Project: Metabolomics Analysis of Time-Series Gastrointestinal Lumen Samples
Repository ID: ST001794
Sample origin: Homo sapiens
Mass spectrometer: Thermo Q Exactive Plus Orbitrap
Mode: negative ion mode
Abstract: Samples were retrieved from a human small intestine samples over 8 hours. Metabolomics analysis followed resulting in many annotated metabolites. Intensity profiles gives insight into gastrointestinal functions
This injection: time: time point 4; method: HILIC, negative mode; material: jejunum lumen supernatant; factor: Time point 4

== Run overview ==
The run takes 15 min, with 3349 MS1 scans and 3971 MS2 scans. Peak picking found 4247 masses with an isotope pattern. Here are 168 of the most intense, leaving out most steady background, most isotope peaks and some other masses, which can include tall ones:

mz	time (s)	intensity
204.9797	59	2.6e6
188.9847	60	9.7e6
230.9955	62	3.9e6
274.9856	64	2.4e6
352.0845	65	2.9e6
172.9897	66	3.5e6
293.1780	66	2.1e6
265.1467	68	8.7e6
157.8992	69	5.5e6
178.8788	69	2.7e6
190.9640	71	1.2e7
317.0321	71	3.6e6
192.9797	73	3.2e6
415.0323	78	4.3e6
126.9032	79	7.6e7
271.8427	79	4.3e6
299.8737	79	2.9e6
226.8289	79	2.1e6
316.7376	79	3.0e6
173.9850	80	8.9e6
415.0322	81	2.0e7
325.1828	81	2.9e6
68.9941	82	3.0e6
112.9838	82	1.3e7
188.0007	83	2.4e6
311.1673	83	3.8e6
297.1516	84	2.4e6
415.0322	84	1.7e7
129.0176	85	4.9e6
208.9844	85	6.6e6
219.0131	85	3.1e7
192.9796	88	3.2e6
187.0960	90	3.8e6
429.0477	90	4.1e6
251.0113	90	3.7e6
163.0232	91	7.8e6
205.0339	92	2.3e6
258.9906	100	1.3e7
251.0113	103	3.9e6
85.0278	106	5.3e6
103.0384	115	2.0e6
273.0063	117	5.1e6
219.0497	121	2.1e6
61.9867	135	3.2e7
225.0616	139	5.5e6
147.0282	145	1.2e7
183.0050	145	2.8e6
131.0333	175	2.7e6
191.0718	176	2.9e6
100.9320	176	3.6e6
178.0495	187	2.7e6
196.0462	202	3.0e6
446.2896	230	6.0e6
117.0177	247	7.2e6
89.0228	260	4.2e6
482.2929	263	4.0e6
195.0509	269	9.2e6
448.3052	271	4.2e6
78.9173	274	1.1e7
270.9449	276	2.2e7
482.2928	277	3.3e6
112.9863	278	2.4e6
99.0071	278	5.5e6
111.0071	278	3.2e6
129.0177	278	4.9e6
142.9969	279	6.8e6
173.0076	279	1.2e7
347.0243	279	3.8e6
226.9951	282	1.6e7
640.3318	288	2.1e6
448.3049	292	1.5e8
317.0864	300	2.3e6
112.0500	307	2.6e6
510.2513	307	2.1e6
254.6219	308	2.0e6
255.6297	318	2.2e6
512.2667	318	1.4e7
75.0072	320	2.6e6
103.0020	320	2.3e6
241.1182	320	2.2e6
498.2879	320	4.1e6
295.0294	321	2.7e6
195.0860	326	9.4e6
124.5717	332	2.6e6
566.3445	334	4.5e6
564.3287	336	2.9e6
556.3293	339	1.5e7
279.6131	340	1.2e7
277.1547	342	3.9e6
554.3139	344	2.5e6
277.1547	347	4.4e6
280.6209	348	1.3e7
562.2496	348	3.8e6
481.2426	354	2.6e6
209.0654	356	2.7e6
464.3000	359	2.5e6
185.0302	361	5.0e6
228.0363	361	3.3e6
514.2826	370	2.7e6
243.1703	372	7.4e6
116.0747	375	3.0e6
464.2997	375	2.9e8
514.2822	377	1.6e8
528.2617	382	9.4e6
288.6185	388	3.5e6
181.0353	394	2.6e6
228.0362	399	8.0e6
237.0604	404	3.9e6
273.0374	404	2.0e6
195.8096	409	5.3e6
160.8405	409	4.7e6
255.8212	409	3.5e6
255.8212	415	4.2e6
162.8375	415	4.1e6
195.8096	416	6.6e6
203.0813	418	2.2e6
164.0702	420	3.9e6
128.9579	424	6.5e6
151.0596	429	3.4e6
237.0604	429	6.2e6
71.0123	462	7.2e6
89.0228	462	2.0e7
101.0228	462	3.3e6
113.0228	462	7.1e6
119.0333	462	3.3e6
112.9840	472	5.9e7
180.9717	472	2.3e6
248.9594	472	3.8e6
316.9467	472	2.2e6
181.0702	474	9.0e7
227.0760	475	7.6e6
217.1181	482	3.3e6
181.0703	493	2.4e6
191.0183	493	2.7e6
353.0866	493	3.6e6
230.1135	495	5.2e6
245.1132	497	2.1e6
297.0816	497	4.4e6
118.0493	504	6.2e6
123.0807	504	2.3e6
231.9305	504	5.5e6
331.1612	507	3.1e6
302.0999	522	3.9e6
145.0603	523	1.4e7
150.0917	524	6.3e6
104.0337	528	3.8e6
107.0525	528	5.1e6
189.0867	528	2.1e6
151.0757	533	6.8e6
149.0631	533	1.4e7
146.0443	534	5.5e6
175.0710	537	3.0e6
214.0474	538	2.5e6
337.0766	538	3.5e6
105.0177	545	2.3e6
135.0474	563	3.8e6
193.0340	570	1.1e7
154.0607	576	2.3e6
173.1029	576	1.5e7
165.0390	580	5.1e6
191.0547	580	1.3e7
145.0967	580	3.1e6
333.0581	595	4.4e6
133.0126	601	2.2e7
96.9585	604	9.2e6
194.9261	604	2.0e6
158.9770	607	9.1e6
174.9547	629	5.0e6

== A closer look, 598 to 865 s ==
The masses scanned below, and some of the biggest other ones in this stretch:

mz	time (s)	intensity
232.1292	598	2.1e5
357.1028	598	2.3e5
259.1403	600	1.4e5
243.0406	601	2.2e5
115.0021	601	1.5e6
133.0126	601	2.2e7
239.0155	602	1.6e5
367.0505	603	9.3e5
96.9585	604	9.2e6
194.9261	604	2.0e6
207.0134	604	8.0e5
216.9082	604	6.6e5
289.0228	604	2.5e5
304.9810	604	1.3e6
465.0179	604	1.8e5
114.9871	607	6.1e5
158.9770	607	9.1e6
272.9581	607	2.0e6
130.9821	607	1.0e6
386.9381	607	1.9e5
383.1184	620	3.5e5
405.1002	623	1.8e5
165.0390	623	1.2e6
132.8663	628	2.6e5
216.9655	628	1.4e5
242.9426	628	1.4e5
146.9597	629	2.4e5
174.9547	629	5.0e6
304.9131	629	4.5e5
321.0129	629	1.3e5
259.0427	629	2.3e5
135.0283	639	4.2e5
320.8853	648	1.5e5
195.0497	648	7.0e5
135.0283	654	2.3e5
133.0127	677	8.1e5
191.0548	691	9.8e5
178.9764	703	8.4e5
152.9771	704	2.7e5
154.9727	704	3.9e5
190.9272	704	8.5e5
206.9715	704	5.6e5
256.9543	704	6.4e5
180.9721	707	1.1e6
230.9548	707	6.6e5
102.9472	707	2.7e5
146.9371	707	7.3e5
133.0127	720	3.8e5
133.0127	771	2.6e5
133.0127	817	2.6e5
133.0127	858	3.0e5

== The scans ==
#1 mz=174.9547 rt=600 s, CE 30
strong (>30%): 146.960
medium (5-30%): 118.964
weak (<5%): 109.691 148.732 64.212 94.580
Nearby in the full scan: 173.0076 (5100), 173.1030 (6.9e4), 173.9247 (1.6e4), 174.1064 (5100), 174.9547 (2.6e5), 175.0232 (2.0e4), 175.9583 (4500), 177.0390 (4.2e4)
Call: Reads as calcium adduct ion (CaC3H3O6-). (p = 0.89)

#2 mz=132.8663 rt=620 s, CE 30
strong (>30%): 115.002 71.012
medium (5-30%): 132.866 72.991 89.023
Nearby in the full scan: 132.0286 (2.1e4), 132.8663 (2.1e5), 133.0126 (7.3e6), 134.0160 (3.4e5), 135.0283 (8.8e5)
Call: No annotation. The spectrum may be mixed.

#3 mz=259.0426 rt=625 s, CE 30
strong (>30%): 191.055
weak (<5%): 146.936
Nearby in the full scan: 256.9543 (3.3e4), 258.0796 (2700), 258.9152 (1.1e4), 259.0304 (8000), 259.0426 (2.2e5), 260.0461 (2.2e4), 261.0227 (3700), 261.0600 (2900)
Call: Likely Quinic acid, O=C(O)C1(O)CC(O)C(O)C(O)C1 (C7H12O6, [M-H+HCOONa]-). (p = 0.71). Likely class: Organooxygen compounds. Another ion of the same compound would help confirm this.
Peak formulas, by exact mass:
m/z 191.055 C7H11O6- quinate

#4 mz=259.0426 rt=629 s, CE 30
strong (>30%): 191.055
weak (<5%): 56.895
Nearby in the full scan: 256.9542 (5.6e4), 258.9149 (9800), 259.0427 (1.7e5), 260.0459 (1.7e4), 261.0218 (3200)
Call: Likely Quinic acid, O=C(O)C1(O)CC(O)C(O)C(O)C1 (C7H12O6, [M-H+HCOONa]-). Another ion of the same compound would help confirm this. (p = 0.79).
Peak formulas, by exact mass:
m/z 191.055 C7H11O6- quinate

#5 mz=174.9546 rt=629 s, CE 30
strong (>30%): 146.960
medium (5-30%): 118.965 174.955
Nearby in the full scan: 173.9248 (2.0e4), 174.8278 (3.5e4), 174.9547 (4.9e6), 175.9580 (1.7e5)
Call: Reads as calcium adduct ion (CaC3H3O6-). (p = 0.89)

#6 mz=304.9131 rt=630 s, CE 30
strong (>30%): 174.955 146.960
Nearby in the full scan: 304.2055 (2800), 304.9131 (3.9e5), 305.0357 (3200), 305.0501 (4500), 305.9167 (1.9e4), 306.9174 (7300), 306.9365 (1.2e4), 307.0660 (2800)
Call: Reads as inorganic or metal-containing ion. This scan alone may not settle the call. (p = 0.78)

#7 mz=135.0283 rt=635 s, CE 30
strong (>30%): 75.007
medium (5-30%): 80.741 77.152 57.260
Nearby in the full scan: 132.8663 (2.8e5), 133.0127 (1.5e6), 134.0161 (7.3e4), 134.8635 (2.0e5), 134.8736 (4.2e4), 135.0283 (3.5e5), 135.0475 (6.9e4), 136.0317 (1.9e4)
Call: The ion is C4H7O5-. This scan alone may not settle the call. (p = 0.97).
Peak formulas, by exact mass:
m/z 75.007 C2H3O3- loss of C2H4O2

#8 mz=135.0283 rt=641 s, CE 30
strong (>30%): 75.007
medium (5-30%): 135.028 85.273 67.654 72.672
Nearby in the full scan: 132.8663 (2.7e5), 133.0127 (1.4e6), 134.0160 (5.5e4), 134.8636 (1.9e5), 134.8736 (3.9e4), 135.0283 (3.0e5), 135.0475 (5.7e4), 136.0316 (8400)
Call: The ion is C4H7O5-. This scan alone may not settle the call. (p = 0.97) The spectrum may be mixed.
Peak formulas, by exact mass:
m/z 75.007 C2H3O3- loss of C2H4O2
m/z 135.028 precursor

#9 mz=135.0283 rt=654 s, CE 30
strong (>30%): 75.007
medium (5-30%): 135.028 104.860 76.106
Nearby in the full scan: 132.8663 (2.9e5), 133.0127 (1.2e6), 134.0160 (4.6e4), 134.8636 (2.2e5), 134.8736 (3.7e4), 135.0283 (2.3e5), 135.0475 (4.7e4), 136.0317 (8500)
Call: Tentative composition C4H7O5-. (p = 0.51) The spectrum may be mixed.
Peak formulas, by exact mass:
m/z 75.007 C2H3O3- loss of C2H4O2
m/z 135.028 precursor

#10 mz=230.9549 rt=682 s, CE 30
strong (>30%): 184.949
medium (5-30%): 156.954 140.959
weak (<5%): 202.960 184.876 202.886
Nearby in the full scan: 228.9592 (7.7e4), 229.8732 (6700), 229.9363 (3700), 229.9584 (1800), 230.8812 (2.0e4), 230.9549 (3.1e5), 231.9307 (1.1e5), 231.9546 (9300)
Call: Reads as inorganic or metal-containing ion. (p = 0.80)

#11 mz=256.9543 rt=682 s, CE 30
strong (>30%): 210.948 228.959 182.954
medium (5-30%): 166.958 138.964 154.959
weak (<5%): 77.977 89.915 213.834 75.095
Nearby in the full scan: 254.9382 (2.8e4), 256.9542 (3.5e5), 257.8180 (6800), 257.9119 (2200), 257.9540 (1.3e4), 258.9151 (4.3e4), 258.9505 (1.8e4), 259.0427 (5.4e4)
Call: Reads as inorganic or metal-containing ion. (p = 0.80)

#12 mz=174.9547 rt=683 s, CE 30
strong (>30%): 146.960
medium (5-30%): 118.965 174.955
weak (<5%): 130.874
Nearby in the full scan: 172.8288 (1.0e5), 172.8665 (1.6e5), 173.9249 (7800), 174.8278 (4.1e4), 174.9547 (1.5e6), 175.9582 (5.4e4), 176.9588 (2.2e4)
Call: Reads as calcium adduct ion (CaC3H3O6-). (p = 0.89)

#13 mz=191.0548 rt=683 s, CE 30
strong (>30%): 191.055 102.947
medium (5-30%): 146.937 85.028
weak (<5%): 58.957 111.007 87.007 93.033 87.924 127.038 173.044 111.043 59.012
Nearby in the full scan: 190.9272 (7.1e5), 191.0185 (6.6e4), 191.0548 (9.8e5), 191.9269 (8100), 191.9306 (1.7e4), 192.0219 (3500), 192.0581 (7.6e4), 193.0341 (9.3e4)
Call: The ion is C7H11O6-.

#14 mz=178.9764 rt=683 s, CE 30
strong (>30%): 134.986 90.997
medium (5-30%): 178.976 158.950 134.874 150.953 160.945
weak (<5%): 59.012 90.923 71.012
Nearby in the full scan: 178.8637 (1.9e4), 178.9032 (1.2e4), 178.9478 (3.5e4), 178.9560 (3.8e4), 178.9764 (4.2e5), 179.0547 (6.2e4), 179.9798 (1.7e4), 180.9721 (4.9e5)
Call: Reads as inorganic or metal-containing ion. (p = 0.80)

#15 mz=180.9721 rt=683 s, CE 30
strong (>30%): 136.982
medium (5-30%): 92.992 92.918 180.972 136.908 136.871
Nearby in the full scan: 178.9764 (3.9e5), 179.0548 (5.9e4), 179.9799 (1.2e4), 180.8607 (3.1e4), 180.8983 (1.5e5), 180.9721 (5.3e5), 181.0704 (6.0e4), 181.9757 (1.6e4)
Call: Reads as inorganic or metal-containing ion. (p = 0.80)

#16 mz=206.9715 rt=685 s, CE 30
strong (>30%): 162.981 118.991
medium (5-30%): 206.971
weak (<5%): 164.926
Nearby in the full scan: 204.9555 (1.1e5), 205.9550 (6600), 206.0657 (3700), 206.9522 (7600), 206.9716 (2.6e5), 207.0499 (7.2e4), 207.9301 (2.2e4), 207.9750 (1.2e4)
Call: Likely formula C4HF5O4 ([M-H]-, ion C4F5O4-). This scan alone may not settle the call. (p = 0.70).
Peak formulas, by exact mass:
m/z 118.991 C2F5- loss of C2O4
m/z 162.981 C3F5O2- loss of CO2
m/z 206.971 precursor

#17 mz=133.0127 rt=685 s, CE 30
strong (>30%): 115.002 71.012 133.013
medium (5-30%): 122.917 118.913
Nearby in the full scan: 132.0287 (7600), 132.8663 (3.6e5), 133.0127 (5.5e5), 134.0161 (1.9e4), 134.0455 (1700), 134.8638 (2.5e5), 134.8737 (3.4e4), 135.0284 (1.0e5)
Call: Tentatively Malic acid, O=C(O)CC(O)C(=O)O or a related isomer (C4H6O5, [M-H]-). (p = 0.52).
Peak formulas, by exact mass:
m/z 71.012 C3H3O2- loss of CH2O3
m/z 115.002 C4H3O4- loss of H2O
m/z 133.013 precursor
Ranked candidates for C4H6O5 [M-H]-:
Malic acid, O=C(O)CC(O)C(=O)O, p=0.48
2,4,4-trihydroxybut-3-enoic acid, O=C(O)C(O)C=C(O)O, p=0.10
2,3-dihydroxy-4-oxobutanoic acid, O=CC(O)C(O)C(=O)O, p=0.04
none of these, p=0.38

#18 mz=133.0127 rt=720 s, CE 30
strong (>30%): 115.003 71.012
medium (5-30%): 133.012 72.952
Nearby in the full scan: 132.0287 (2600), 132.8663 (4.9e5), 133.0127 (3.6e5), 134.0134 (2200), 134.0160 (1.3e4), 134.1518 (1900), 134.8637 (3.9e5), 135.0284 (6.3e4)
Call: Tentative composition C4H5O5-. (p = 0.52) The spectrum may be mixed.
Peak formulas, by exact mass:
m/z 71.012 C3H3O2- loss of CH2O3
m/z 115.003 C4H3O4- loss of H2O
m/z 133.012 precursor

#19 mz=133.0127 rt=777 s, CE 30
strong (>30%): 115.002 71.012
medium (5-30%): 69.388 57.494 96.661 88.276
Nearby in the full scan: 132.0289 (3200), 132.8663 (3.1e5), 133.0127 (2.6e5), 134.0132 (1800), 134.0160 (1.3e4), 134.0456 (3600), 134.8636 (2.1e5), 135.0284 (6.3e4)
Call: The ion is C4H5O5-. (p = 0.92) The spectrum may be mixed.
Peak formulas, by exact mass:
m/z 71.012 C3H3O2- loss of CH2O3
m/z 115.002 C4H3O4- loss of H2O

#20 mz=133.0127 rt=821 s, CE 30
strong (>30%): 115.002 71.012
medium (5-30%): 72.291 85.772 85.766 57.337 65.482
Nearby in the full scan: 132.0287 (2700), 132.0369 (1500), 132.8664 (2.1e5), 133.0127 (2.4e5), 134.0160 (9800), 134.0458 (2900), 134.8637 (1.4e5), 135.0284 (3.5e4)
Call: The ion is C4H5O5-. (p = 0.92).
Peak formulas, by exact mass:
m/z 71.012 C3H3O2- loss of CH2O3
m/z 115.002 C4H3O4- loss of H2O

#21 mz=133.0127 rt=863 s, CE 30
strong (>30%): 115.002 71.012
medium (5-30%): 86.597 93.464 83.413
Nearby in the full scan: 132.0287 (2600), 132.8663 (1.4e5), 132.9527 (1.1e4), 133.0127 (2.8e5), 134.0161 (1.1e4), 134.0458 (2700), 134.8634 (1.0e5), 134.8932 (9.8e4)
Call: The ion is C4H5O5-. (p = 0.92).
Peak formulas, by exact mass:
m/z 71.012 C3H3O2- loss of CH2O3
m/z 115.002 C4H3O4- loss of H2O

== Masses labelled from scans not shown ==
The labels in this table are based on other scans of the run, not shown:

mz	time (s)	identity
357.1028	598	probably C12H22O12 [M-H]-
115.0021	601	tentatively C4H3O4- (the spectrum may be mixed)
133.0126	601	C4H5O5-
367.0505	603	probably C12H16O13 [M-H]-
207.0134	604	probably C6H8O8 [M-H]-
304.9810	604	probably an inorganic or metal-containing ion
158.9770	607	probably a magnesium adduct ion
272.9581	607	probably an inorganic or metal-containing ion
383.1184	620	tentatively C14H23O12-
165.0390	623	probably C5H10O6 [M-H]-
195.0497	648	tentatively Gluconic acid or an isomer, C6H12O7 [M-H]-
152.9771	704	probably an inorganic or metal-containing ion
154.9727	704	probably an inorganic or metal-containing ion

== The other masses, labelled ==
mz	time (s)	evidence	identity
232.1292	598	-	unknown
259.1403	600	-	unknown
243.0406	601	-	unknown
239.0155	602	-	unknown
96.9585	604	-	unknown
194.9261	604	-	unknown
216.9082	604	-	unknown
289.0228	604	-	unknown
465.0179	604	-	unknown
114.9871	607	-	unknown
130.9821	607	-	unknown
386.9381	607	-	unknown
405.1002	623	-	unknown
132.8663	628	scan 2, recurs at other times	unknown (perhaps background, or a peak's tail)
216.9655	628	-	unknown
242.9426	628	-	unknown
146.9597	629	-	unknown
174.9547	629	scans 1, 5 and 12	probably a calcium adduct ion
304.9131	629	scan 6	probably an inorganic or metal-containing ion
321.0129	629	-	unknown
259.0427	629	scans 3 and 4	likely Quinic acid, C7H12O6 [M-H+HCOONa]-
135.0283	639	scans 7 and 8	probably C4H7O5-
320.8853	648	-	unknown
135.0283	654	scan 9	tentatively C4H7O5- (the spectrum may be mixed)
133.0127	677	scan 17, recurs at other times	tentatively Malic acid or an isomer, C4H6O5 [M-H]- (perhaps background, or a peak's tail)
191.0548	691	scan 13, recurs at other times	probably C7H11O6- (perhaps background, or a peak's tail)
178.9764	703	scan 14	probably an inorganic or metal-containing ion
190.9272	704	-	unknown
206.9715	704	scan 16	probably C4HF5O4 [M-H]-
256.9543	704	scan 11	probably an inorganic or metal-containing ion
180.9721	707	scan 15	probably an inorganic or metal-containing ion
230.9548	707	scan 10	probably an inorganic or metal-containing ion
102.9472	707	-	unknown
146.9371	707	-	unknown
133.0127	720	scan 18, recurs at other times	tentatively C4H5O5- (the spectrum may be mixed) (perhaps background, or a peak's tail)
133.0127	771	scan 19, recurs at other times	C4H5O5- (the spectrum may be mixed) (perhaps background, or a peak's tail)
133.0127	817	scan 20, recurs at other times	C4H5O5- (perhaps background, or a peak's tail)
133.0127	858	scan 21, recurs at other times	C4H5O5- (perhaps background, or a peak's tail)